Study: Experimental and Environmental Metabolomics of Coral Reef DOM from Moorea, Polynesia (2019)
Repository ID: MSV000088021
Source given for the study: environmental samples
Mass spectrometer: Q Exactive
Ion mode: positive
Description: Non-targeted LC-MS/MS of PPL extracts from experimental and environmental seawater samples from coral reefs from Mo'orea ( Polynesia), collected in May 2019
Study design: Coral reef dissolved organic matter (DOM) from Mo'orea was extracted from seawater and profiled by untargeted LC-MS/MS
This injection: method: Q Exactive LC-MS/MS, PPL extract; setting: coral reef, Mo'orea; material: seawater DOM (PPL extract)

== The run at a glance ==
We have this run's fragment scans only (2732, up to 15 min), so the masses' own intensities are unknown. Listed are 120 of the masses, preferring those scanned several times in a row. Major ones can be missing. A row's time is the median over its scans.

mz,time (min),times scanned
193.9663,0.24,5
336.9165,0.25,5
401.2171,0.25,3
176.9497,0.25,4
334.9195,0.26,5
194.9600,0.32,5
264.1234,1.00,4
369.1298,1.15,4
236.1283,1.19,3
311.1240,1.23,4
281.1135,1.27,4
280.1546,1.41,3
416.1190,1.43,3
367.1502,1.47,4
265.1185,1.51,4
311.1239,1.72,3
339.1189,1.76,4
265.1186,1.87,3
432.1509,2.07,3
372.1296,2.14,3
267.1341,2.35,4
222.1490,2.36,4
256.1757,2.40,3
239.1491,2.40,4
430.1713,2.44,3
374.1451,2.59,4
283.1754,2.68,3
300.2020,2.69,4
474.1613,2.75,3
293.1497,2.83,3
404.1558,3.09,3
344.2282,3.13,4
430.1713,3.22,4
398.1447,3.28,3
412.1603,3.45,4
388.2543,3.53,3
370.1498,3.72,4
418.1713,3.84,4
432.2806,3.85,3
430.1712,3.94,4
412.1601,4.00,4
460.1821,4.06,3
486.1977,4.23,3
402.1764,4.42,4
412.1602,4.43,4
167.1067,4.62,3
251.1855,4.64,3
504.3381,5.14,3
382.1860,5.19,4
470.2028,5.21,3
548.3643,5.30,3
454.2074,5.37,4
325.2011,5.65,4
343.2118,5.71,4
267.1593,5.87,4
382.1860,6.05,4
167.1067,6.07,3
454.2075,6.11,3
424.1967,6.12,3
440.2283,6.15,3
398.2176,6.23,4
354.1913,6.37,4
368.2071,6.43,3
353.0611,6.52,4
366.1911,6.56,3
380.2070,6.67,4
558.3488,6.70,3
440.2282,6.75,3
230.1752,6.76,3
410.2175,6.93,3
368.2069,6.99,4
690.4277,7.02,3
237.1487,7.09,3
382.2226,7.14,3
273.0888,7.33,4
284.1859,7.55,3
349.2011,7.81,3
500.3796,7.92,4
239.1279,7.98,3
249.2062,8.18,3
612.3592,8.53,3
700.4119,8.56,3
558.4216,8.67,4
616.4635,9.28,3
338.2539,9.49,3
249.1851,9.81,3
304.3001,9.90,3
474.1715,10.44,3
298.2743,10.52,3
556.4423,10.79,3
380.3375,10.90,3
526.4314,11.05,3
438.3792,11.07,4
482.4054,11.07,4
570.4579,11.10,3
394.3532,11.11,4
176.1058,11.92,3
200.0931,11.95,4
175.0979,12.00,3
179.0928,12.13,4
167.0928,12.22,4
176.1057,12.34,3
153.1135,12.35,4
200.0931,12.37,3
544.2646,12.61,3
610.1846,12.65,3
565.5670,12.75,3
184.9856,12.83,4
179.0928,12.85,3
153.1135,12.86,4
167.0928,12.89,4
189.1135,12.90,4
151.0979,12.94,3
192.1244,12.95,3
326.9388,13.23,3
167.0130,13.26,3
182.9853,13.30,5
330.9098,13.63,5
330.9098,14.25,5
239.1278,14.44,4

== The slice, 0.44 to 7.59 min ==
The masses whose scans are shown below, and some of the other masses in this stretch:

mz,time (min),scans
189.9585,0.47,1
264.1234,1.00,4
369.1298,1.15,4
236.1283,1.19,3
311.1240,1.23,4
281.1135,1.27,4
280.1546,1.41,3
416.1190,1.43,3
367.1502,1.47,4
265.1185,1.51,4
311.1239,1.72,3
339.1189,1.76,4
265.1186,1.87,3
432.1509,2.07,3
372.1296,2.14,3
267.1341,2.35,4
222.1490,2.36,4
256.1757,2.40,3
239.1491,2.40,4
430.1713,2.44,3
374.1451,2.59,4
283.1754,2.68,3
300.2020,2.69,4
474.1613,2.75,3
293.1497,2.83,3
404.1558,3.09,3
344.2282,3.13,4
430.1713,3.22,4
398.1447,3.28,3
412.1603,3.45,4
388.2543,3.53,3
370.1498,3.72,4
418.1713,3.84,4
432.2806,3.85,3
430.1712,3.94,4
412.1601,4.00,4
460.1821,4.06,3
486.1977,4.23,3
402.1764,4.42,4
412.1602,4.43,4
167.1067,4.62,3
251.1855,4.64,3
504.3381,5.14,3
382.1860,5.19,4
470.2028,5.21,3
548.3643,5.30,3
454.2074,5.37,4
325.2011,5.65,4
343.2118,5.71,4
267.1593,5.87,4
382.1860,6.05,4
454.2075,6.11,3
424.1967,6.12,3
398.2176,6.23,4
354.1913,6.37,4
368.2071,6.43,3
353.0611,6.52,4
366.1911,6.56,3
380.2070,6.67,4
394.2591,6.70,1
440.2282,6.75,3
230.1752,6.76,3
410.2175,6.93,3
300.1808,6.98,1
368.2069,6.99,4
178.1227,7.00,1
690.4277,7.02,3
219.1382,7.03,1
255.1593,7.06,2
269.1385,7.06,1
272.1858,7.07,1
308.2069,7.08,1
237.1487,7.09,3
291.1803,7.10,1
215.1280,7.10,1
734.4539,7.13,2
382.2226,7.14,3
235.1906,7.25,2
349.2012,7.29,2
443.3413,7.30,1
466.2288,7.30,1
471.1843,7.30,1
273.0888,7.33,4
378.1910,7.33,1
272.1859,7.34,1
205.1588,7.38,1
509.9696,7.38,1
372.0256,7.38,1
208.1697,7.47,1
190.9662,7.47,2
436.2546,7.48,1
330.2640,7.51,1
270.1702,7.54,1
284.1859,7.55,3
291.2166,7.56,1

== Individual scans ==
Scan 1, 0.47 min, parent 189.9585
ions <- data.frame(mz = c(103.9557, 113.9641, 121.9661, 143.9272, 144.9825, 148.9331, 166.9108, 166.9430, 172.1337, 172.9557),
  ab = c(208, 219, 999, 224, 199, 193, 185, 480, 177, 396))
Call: Reads as inorganic or metal-containing ion.

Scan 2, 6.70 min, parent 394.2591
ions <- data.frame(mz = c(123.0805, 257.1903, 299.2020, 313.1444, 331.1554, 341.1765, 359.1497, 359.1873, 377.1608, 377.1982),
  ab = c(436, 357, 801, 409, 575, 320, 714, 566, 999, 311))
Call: Best ion formula, uncertain: C22H36NO5+. Much of the strong signal is not assigned to this ion.

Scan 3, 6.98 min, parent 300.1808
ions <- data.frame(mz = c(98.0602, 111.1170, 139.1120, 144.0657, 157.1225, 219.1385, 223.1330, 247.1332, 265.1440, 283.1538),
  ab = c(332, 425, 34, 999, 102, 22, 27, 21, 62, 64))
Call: Ion formula C15H26NO5+; adduct and structure open. Class: Carboxylic acids and derivatives.
Assigned peaks:
98.0602: C5H8NO+
111.1170: C8H15+
144.0657: C6H10NO3+
157.1225: C9H17O2+
265.1440: C15H21O4+ loss of H2O + NH3
283.1538: C15H23O5+ loss of NH3

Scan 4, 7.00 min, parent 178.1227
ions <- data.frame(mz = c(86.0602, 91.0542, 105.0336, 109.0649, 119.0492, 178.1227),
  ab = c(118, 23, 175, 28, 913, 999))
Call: Likely formula C11H15NO ([M+H]+, ion C11H16NO+). Class: Benzene and substituted derivatives.
Assigned peaks:
86.0602: C4H8NO+ loss of C7H8
105.0336: C7H5O+ loss of C4H11N
119.0492: C8H7O+ loss of C3H9N
178.1227: C11H16NO+ (precursor)

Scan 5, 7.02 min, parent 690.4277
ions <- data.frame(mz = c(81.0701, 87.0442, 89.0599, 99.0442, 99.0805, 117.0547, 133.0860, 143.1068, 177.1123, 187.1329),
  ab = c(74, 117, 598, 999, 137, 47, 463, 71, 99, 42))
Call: Likely formula C31H60O15 ([M+NH4]+, ion C31H64NO15+). Class: Organooxygen compounds.
Assigned peaks:
81.0701: C6H9+
87.0442: C4H7O2+
89.0599: C4H9O2+
99.0442: C5H7O2+
99.0805: C6H11O+
117.0547: C5H9O3+
133.0860: C6H13O3+
143.1068: C8H15O2+
177.1123: C8H17O4+
187.1329: C10H19O3+
Possible structures for C31H60O15 [M+NH4]+ (probability):
C#CCOCCOCCOCCOCCOCCOCCOCCOCCOCCOCCOCCOCCOCCOCCO 0.19
C=CC(=O)OCCOCCOCCOCCOCCOCCOCCOCCOCCOCCOCCOCCOCCOCC 0.06
other 0.75

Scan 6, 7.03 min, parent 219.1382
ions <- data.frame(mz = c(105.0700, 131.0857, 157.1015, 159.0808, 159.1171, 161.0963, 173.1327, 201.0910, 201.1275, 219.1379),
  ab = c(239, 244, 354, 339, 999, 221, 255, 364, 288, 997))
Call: Ion formula C14H19O2+; adduct and structure open.
Assigned peaks:
105.0700: C8H9+
131.0857: C10H11+ loss of C4H8O2
157.1015: C12H13+ loss of C2H6O2
159.0808: C11H11O+ loss of C3H8O
159.1171: C12H15+ loss of C2H4O2
161.0963: C11H13O+ loss of C3H6O
173.1327: C13H17+ loss of CH2O2
201.1275: C14H17O+ loss of H2O
219.1379: C14H19O2+ (precursor)

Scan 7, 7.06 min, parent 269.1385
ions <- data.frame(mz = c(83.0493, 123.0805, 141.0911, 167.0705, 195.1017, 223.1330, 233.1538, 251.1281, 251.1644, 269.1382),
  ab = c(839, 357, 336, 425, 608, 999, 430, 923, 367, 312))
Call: Ion formula C14H21O5+; adduct and structure open.
Assigned peaks:
83.0493: C5H7O+
123.0805: C8H11O+
141.0911: C8H13O2+
167.0705: C9H11O3+
195.1017: C11H15O3+ loss of C3H6O2
223.1330: C13H19O3+ loss of CH2O2
251.1281: C14H19O4+ loss of H2O
269.1382: C14H21O5+ (precursor)

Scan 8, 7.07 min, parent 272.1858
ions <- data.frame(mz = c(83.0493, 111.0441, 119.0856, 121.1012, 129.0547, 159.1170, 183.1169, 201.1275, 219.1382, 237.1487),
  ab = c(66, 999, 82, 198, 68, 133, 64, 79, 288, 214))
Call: Ion formula C14H26NO4+; adduct and structure open.
Assigned peaks:
83.0493: C5H7O+
111.0441: C6H7O2+
119.0856: C9H11+
121.1012: C9H13+
129.0547: C6H9O3+
159.1170: C12H15+
183.1169: C14H15+
201.1275: C14H17O+
219.1382: C14H19O2+ loss of 2 H2O + NH3
237.1487: C14H21O3+ loss of H2O + NH3

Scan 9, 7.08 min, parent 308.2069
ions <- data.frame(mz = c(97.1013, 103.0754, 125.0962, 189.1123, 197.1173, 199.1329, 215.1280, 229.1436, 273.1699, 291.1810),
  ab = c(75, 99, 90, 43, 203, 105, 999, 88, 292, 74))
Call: Likely formula C14H26O6 ([M+NH4]+, ion C14H30NO6+). Class: Hydroxy acids and derivatives.
Assigned peaks:
97.1013: C7H13+
103.0754: C5H11O2+
125.0962: C8H13O+
189.1123: C9H17O4+
197.1173: C11H17O3+
199.1329: C11H19O3+
215.1280: C11H19O4+
229.1436: C12H21O4+
273.1699: C14H25O5+ loss of H2O + NH3
291.1810: C14H27O6+ loss of NH3
Possible structures for C14H26O6 [M+NH4]+ (probability):
COCCOCCOC(=O)CCCCCCCC(=O)O (in silico) 0.13
other 0.87

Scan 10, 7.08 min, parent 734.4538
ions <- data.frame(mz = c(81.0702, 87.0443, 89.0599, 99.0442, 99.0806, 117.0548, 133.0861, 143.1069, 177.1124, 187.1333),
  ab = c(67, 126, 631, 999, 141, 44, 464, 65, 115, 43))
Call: Likely formula C33H64O16 ([M+NH4]+, ion C33H68NO16+).
Assigned peaks:
81.0702: C6H9+
87.0443: C4H7O2+
89.0599: C4H9O2+
99.0442: C5H7O2+
99.0806: C6H11O+
117.0548: C5H9O3+
133.0861: C6H13O3+
143.1069: C8H15O2+
177.1124: C8H17O4+
187.1333: C10H19O3+

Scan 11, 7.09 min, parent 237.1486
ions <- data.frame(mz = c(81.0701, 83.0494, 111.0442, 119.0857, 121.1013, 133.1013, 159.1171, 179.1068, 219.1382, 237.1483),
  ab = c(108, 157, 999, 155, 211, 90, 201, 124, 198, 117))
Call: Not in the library, but it fragments like 7-methylidene-10-oxo-4-propan-2-ylundec-5-enoic acid (C=C(C=CC(CCC(=O)O)C(C)C)CCC(C)=O) offset by -16.0313 = -CH4. Ion C14H21O3+, neutral C14H20O3. The formula is firmer than the structure.
Assigned peaks:
81.0701: C6H9+
111.0442: C6H7O2+
119.0857: C9H11+
121.1013: C9H13+
133.1013: C10H13+
159.1171: C12H15+ loss of C2H6O3
179.1068: C11H15O2+ loss of C3H6O
219.1382: C14H19O2+ loss of H2O
237.1483: C14H21O3+ (precursor)

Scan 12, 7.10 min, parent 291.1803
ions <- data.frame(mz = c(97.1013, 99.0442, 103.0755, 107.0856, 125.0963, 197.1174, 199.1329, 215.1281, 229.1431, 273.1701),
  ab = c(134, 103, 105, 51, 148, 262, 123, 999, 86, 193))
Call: Appears at about the same time as scan 9, and together they fit one molecule, C14H26O6, as [M+NH4]+ there and [M+H]+ here. That would make the ion C14H27O6+.
Assigned peaks:
97.1013: C7H13+
99.0442: C5H7O2+
103.0755: C5H11O2+
107.0856: C8H11+
125.0963: C8H13O+
197.1174: C11H17O3+
199.1329: C11H19O3+ loss of C3H8O3
215.1281: C11H19O4+ loss of C3H8O2
229.1431: C12H21O4+ loss of C2H6O2
273.1701: C14H25O5+ loss of H2O
Possible structures for C14H26O6 [M+H]+ (probability):
O=C(CCCCCCCC(=O)OCCCO)OCCO (in silico) 0.10
COCCOCCOC(=O)CCCCCCCC(=O)O (in silico) 0.05
other 0.85

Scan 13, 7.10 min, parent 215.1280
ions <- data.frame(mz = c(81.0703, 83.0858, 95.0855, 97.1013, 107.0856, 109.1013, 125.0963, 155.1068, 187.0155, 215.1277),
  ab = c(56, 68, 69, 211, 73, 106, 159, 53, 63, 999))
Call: Ion formula C11H19O4+; adduct and structure open.
Assigned peaks:
81.0703: C6H9+
83.0858: C6H11+
95.0855: C7H11+
97.1013: C7H13+
107.0856: C8H11+
109.1013: C8H13+
125.0963: C8H13O+ loss of C3H6O3
155.1068: C9H15O2+ loss of C2H4O2
215.1277: C11H19O4+ (precursor)

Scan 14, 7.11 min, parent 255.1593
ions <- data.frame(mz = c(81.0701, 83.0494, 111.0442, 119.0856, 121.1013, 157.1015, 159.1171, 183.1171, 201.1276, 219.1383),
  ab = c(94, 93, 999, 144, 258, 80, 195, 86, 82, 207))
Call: Likely formula C14H22O4 ([M+H]+, ion C14H23O4+).
Assigned peaks:
81.0701: C6H9+
83.0494: C5H7O+
111.0442: C6H7O2+
119.0856: C9H11+
121.1013: C9H13+
157.1015: C12H13+
159.1171: C12H15+
183.1171: C14H15+
201.1276: C14H17O+ loss of 3 H2O
219.1383: C14H19O2+ loss of 2 H2O

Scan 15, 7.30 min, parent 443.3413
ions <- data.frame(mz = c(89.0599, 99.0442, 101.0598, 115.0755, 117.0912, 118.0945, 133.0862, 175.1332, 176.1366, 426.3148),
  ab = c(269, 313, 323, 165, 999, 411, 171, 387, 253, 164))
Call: Likely formula C21H44O8 ([M+NH4]+, ion C21H48NO8+). What was isolated is the M+1 isotope of that ion.

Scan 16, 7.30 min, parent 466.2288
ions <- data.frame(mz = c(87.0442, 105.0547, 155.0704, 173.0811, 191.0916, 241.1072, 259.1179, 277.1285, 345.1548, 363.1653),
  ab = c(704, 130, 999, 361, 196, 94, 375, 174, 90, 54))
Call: [M+NH4]+ of C20H32O11, probably CC(O)CC(=O)OC(C)CC(=O)OC(C)CC(=O)OC(C)CC(=O)OC(C)CC(=O)O. Class: Carboxylic acids and derivatives.
Assigned peaks:
87.0442: C4H7O2+
105.0547: C4H9O3+
155.0704: C8H11O3+
173.0811: C8H13O4+
191.0916: C8H15O5+
241.1072: C12H17O5+
259.1179: C12H19O6+
277.1285: C12H21O7+
345.1548: C16H25O8+
363.1653: C16H27O9+
Possible structures for C20H32O11 [M+NH4]+ (probability):
CC(O)CC(=O)OC(C)CC(=O)OC(C)CC(=O)OC(C)CC(=O)OC(C)CC(=O)O 0.74
other 0.26

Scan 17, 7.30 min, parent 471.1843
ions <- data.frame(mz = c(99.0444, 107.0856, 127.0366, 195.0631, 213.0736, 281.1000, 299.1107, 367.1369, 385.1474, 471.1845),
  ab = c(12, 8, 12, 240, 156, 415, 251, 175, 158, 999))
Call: Appears at about the same time as scan 16, and the two masses fit one molecule, C20H32O11, as [M+NH4]+ there and [M+Na]+ here. [M+Na]+ of C20H32O11, probably CC(O)CC(=O)OC(C)CC(=O)OC(C)CC(=O)OC(C)CC(=O)OC(C)CC(=O)O. Class: Carboxylic acids and derivatives.
Assigned peaks:
195.0631: C8H12NaO4+
213.0736: C8H14NaO5+
281.1000: C12H18NaO6+
299.1107: C12H20NaO7+
367.1369: C16H24NaO8+
385.1474: C16H26NaO9+ loss of C4H6O2
471.1845: C20H32NaO11+ (precursor)
Possible structures for C20H32O11 [M+Na]+ (probability):
CC(O)CC(=O)OC(C)CC(=O)OC(C)CC(=O)OC(C)CC(=O)OC(C)CC(=O)O 0.78
other 0.22

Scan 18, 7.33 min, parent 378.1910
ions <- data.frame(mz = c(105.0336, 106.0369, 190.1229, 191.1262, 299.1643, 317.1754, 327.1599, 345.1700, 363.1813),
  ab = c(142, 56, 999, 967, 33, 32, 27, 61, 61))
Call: Ion formula C20H28NO6+; adduct and structure open. This scan alone may not settle the call.
Assigned peaks:
105.0336: C7H5O+
190.1229: C12H16NO+

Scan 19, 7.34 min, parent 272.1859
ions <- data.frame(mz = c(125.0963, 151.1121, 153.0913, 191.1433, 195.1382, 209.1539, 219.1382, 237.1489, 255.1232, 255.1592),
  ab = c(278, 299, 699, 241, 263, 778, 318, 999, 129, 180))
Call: Ion formula C14H26NO4+; adduct and structure open.
Assigned peaks:
125.0963: C8H13O+
151.1121: C10H15O+
153.0913: C9H13O2+
191.1433: C13H19O+
195.1382: C12H19O2+ loss of C2H7NO2
209.1539: C13H21O2+ loss of CH5NO2
219.1382: C14H19O2+ loss of 2 H2O + NH3
237.1489: C14H21O3+ loss of H2O + NH3
255.1592: C14H23O4+ loss of NH3

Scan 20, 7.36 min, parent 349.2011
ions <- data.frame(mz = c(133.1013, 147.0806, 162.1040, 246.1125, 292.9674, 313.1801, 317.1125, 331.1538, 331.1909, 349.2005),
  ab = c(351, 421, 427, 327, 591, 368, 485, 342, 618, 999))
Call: Likely formula C20H28O5 ([M+H]+, ion C20H29O5+).
Assigned peaks:
133.1013: C10H13+
147.0806: C10H11O+
162.1040: C11H14O+•
313.1801: C20H25O3+ loss of 2 H2O
331.1909: C20H27O4+ loss of H2O
349.2005: C20H29O5+ (precursor)

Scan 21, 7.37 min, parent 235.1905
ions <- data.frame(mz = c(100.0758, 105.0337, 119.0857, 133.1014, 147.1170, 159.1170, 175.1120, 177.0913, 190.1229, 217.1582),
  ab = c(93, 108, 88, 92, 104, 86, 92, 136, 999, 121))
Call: Ion formula C12H27O4+; adduct and structure open. This scan alone may not settle the call. Much of the strong signal is not assigned to this ion.

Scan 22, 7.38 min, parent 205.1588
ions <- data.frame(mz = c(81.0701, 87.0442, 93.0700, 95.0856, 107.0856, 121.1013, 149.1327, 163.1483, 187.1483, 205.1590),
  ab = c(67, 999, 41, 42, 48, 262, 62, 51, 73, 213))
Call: Ion formula C14H21O+; adduct and structure open. Much of the strong signal is not assigned to this ion.

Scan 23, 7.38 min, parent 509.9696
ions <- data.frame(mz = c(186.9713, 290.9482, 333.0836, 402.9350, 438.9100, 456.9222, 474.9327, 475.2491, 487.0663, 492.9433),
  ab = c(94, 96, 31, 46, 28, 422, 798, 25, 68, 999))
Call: Precursor loses NH3 to 492.9433, H2O + NH3 to 474.9327.

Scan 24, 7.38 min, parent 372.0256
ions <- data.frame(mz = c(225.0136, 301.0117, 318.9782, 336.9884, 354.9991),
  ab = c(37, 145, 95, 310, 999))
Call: Precursor loses NH3 to 354.9991, H2O + NH3 to 336.9884.

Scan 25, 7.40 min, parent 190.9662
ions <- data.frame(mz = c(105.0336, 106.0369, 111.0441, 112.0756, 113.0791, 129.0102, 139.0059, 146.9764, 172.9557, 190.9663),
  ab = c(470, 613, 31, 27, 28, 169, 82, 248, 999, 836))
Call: Likely formula C7H4Cl2O2 ([M+H]+, ion C7H5Cl2O2+). Class: Benzene and substituted derivatives.
Assigned peaks:
105.0336: C7H5O+ loss of Cl2O
146.9764: C6H5Cl2+ loss of CO2
172.9557: C7H3Cl2O+ loss of H2O
190.9663: C7H5Cl2O2+ (precursor)
Possible structures for C7H4Cl2O2 [M+H]+ (probability):
2,4-Dichlorobenzoic acid, O=C(O)c1ccc(Cl)cc1Cl 0.46
2,6-dichlorobenzoic acid, O=C(O)c1c(Cl)cccc1Cl 0.15
2,5-dichlorobenzoic acid, O=C(O)c1cc(Cl)ccc1Cl 0.11
3,4-dichlorobenzoic acid, O=C(O)c1ccc(Cl)c(Cl)c1 0.09
2,3-dichlorobenzoic acid, O=C(O)c1cccc(Cl)c1Cl 0.04
other 0.15

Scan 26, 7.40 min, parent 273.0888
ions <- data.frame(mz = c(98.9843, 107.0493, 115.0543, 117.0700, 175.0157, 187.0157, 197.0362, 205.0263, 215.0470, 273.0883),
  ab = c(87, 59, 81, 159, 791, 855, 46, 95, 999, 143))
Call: Ion formula C14H18KO3+; adduct and structure open. This ion alone may not settle the call.
Assigned peaks:
98.9843: C2H4KO2+
107.0493: C7H7O+
115.0543: C9H7+
117.0700: C9H9+
175.0157: C8H8KO2+ loss of C6H10O
187.0157: C9H8KO2+ loss of C5H10O
197.0362: C11H10KO+ loss of C3H8O2
205.0263: C9H10KO3+ loss of C5H8
215.0470: C11H12KO2+ loss of C3H6O
273.0883: C14H18KO3+ (precursor)

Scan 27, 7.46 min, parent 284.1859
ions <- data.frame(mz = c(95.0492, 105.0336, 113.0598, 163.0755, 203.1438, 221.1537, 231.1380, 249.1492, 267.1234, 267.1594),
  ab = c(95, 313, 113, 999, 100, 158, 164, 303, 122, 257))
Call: Likely formula C15H22O4 ([M+NH4]+, ion C15H26NO4+).
Assigned peaks:
95.0492: C6H7O+
105.0336: C7H5O+
113.0598: C6H9O2+
203.1438: C14H19O+
221.1537: C14H21O2+ loss of CH5NO2
231.1380: C15H19O2+ loss of 2 H2O + NH3
249.1492: C15H21O3+ loss of H2O + NH3
267.1594: C15H23O4+ loss of NH3

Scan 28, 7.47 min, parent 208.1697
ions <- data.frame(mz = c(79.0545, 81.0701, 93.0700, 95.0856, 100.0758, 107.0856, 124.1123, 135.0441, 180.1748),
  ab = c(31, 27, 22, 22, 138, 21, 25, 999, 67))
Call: Best ion formula, uncertain: C13H22NO+.

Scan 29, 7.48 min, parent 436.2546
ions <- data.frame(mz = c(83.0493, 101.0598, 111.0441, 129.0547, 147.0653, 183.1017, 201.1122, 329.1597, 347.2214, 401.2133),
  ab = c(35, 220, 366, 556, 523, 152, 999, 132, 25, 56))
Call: [M+NH4]+ of C20H34O9; best candidate, uncertain: (AA-BD)2 linear, O=C(O)CCCCC(=O)OCCCCOC(=O)CCCCC(=O)OCCCCO. Class: Hydroxy acids and derivatives.
Assigned peaks:
101.0598: C5H9O2+
111.0441: C6H7O2+
129.0547: C6H9O3+
147.0653: C6H11O4+
183.1017: C10H15O3+
201.1122: C10H17O4+
Possible structures for C20H34O9 [M+NH4]+ (probability):
(AA-BD)2 linear, O=C(O)CCCCC(=O)OCCCCOC(=O)CCCCC(=O)OCCCCO 0.63
other 0.37

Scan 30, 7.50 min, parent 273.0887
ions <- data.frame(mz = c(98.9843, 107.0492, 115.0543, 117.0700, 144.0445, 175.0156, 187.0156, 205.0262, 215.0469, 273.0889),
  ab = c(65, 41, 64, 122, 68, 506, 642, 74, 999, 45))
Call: Best ion formula, uncertain: C12H18O5P+.
Assigned peaks:
98.9843: H4O4P+
107.0492: C7H7O+
115.0543: C9H7+
117.0700: C9H9+
175.0156: C6H8O4P+ loss of C6H10O
187.0156: C7H8O4P+ loss of C5H10O
205.0262: C7H10O5P+ loss of C5H8
215.0469: C9H12O4P+ loss of C3H6O
273.0889: C12H18O5P+ (precursor)

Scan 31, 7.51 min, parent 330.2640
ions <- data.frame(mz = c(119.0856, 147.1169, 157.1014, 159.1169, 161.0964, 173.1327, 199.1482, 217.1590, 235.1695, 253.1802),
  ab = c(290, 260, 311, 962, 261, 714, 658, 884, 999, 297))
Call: Likely formula C18H32O4 ([M+NH4]+, ion C18H36NO4+).
Assigned peaks:
119.0856: C9H11+
147.1169: C11H15+
157.1014: C12H13+
159.1169: C12H15+
161.0964: C11H13O+
173.1327: C13H17+
199.1482: C15H19+
217.1590: C15H21O+
235.1695: C15H23O2+
253.1802: C15H25O3+

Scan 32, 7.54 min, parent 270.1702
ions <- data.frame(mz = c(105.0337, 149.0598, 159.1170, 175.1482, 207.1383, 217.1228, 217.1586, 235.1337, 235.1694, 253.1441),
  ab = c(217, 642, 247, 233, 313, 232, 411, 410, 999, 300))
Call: Likely formula C14H20O4 ([M+NH4]+, ion C14H24NO4+).
Assigned peaks:
105.0337: C7H5O+
159.1170: C12H15+
175.1482: C13H19+ loss of CH5NO4
207.1383: C13H19O2+ loss of CH5NO2
217.1228: C14H17O2+ loss of 2 H2O + NH3
235.1337: C14H19O3+ loss of H2O + NH3
253.1441: C14H21O4+ loss of NH3

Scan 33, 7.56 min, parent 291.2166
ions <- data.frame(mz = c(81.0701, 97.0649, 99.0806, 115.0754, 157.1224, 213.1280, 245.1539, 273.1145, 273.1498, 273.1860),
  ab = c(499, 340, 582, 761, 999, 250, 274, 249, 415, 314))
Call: Likely formula C15H30O5 ([M+H]+, ion C15H31O5+).
Assigned peaks:
81.0701: C6H9+
97.0649: C6H9O+
99.0806: C6H11O+
115.0754: C6H11O2+
157.1224: C9H17O2+

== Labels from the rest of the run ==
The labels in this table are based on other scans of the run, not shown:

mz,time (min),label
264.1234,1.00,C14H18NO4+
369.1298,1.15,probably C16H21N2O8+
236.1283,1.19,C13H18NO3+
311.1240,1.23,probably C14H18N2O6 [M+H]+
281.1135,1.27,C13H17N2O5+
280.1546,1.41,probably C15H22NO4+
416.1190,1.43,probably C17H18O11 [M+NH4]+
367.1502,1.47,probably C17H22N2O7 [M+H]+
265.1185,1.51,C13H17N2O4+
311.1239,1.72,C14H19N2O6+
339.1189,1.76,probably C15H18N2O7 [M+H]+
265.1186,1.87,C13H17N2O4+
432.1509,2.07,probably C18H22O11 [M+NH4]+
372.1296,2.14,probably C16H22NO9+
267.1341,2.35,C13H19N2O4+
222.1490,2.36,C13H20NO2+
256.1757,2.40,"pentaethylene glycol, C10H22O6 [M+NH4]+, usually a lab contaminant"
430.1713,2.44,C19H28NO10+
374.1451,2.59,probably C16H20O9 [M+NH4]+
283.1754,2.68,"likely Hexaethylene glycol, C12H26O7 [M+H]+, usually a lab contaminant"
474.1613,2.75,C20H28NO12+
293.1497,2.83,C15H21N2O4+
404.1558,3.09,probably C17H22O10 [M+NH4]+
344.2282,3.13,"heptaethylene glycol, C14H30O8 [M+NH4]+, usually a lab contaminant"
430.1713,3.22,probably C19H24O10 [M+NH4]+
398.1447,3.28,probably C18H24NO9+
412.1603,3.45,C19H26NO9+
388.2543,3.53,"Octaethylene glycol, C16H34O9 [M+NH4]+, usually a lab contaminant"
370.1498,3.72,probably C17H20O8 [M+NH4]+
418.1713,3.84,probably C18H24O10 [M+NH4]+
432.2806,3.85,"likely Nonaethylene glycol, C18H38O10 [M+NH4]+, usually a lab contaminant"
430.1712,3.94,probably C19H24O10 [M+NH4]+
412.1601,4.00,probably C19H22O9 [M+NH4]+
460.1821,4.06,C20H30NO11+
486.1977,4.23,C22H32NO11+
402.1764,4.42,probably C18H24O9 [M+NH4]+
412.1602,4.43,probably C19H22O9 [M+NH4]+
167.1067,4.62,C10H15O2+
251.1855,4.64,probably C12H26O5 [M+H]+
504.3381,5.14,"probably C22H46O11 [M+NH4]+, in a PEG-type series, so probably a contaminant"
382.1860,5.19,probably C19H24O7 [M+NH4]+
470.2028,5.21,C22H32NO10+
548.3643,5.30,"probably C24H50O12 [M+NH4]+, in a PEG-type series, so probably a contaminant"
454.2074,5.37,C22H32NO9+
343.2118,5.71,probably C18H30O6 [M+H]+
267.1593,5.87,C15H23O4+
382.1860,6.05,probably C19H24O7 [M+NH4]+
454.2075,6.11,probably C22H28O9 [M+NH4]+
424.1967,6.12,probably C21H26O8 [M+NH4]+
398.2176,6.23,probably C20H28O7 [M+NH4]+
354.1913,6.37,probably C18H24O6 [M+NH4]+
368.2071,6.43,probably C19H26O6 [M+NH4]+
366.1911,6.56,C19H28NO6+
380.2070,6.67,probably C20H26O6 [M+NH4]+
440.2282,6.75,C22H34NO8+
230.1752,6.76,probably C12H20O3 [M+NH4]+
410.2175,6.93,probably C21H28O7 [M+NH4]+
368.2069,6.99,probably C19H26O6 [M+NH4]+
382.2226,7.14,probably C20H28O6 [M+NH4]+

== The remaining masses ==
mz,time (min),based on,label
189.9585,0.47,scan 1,probably an inorganic or metal-containing ion
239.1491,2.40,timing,"probably [M+H]+ of the molecule that gives 256.1757 (pentaethylene glycol), usually a lab contaminant"
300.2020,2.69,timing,"probably [M+NH4]+ of the molecule that gives 283.1754 (likely Hexaethylene glycol), usually a lab contaminant"
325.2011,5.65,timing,probably [M+H-H2O]+ of the molecule that gives 343.2118 (C18H30O6)
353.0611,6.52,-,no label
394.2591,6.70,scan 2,tentatively C22H36NO5+ (the spectrum may be mixed)
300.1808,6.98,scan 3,C15H26NO5+
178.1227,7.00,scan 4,probably C11H15NO [M+H]+
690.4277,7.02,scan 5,"probably C31H60O15 [M+NH4]+, in a PEG-type series, so probably a contaminant"
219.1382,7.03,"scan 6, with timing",probably [M+H-2H2O]+ of the molecule that gives 255.1593 (C14H22O4)
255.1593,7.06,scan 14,probably C14H22O4 [M+H]+
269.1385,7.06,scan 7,C14H21O5+
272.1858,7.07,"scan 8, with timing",probably [M+NH4]+ of the molecule that gives 255.1593 (C14H22O4)
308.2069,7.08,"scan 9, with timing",probably [M+NH4]+ of the molecule that gives 291.1803 (C14H26O6)
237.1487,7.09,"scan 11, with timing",probably [M+H-H2O]+ of the molecule that gives 255.1593 (C14H22O4)
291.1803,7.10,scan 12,probably C14H26O6 [M+H]+
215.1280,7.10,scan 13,C11H19O4+
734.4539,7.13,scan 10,"probably C33H64O16 [M+NH4]+, in a PEG-type series, so probably a contaminant"
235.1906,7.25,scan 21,probably C12H27O4+ (the spectrum may be mixed)
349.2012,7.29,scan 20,probably C20H28O5 [M+H]+
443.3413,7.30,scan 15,perhaps an isotope peak of C21H48NO8+
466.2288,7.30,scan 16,"likely CC(O)CC(=O)OC(C)CC(=O)OC(C)CC(=O)OC(C)CC(=O)OC(C)CC(=O)O, C20H32O11 [M+NH4]+"
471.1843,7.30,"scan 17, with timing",probably [M+Na]+ of the molecule that gives 466.2288 (C20H32O11)
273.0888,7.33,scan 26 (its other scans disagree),probably C14H18KO3+
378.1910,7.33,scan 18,probably C20H28NO6+
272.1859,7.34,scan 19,C14H26NO4+
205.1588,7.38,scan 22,probably C14H21O+ (the spectrum may be mixed)
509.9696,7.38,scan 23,no label
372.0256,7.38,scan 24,no label
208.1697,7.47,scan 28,tentatively C13H22NO+
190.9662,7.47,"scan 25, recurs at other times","probably C7H4Cl2O2 [M+H]+ (perhaps background, or a peak's tail)"
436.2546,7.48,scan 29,"tentatively (AA-BD)2 linear, C20H34O9 [M+NH4]+, usually a lab contaminant"
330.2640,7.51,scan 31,probably C18H32O4 [M+NH4]+
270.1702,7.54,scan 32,probably C14H20O4 [M+NH4]+
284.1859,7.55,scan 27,probably C15H22O4 [M+NH4]+
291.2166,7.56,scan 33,probably C15H30O5 [M+H]+

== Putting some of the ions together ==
- At 2.40 min, 2 masses probably come from one molecule, pentaethylene glycol (C10H22O6), usually a lab contaminant: 256.1757 [M+NH4]+ and 239.1491 [M+H]+.
- At 2.68 min, 2 masses probably come from one molecule, likely Hexaethylene glycol (C12H26O7), usually a lab contaminant: 283.1754 [M+H]+ and 300.2020 [M+NH4]+.
- At 5.71 min, 2 masses probably come from one molecule, C18H30O6: 343.2118 [M+H]+ and 325.2011 [M+H-H2O]+.
- At 7.06 min, 4 masses probably come from one molecule, C14H22O4: 255.1593 [M+H]+, 272.1858 [M+NH4]+, 237.1487 [M+H-H2O]+ and 219.1382 [M+H-2H2O]+.
- At 7.10 min, 2 masses probably come from one molecule, C14H26O6: 291.1803 [M+H]+ and 308.2069 [M+NH4]+.
- At 7.30 min, 2 masses probably come from one molecule, likely CC(O)CC(=O)OC(C)CC(=O)OC(C)CC(=O)OC(C)CC(=O)OC(C)CC(=O)O (C20H32O11): 466.2288 [M+NH4]+ and 471.1843 [M+Na]+.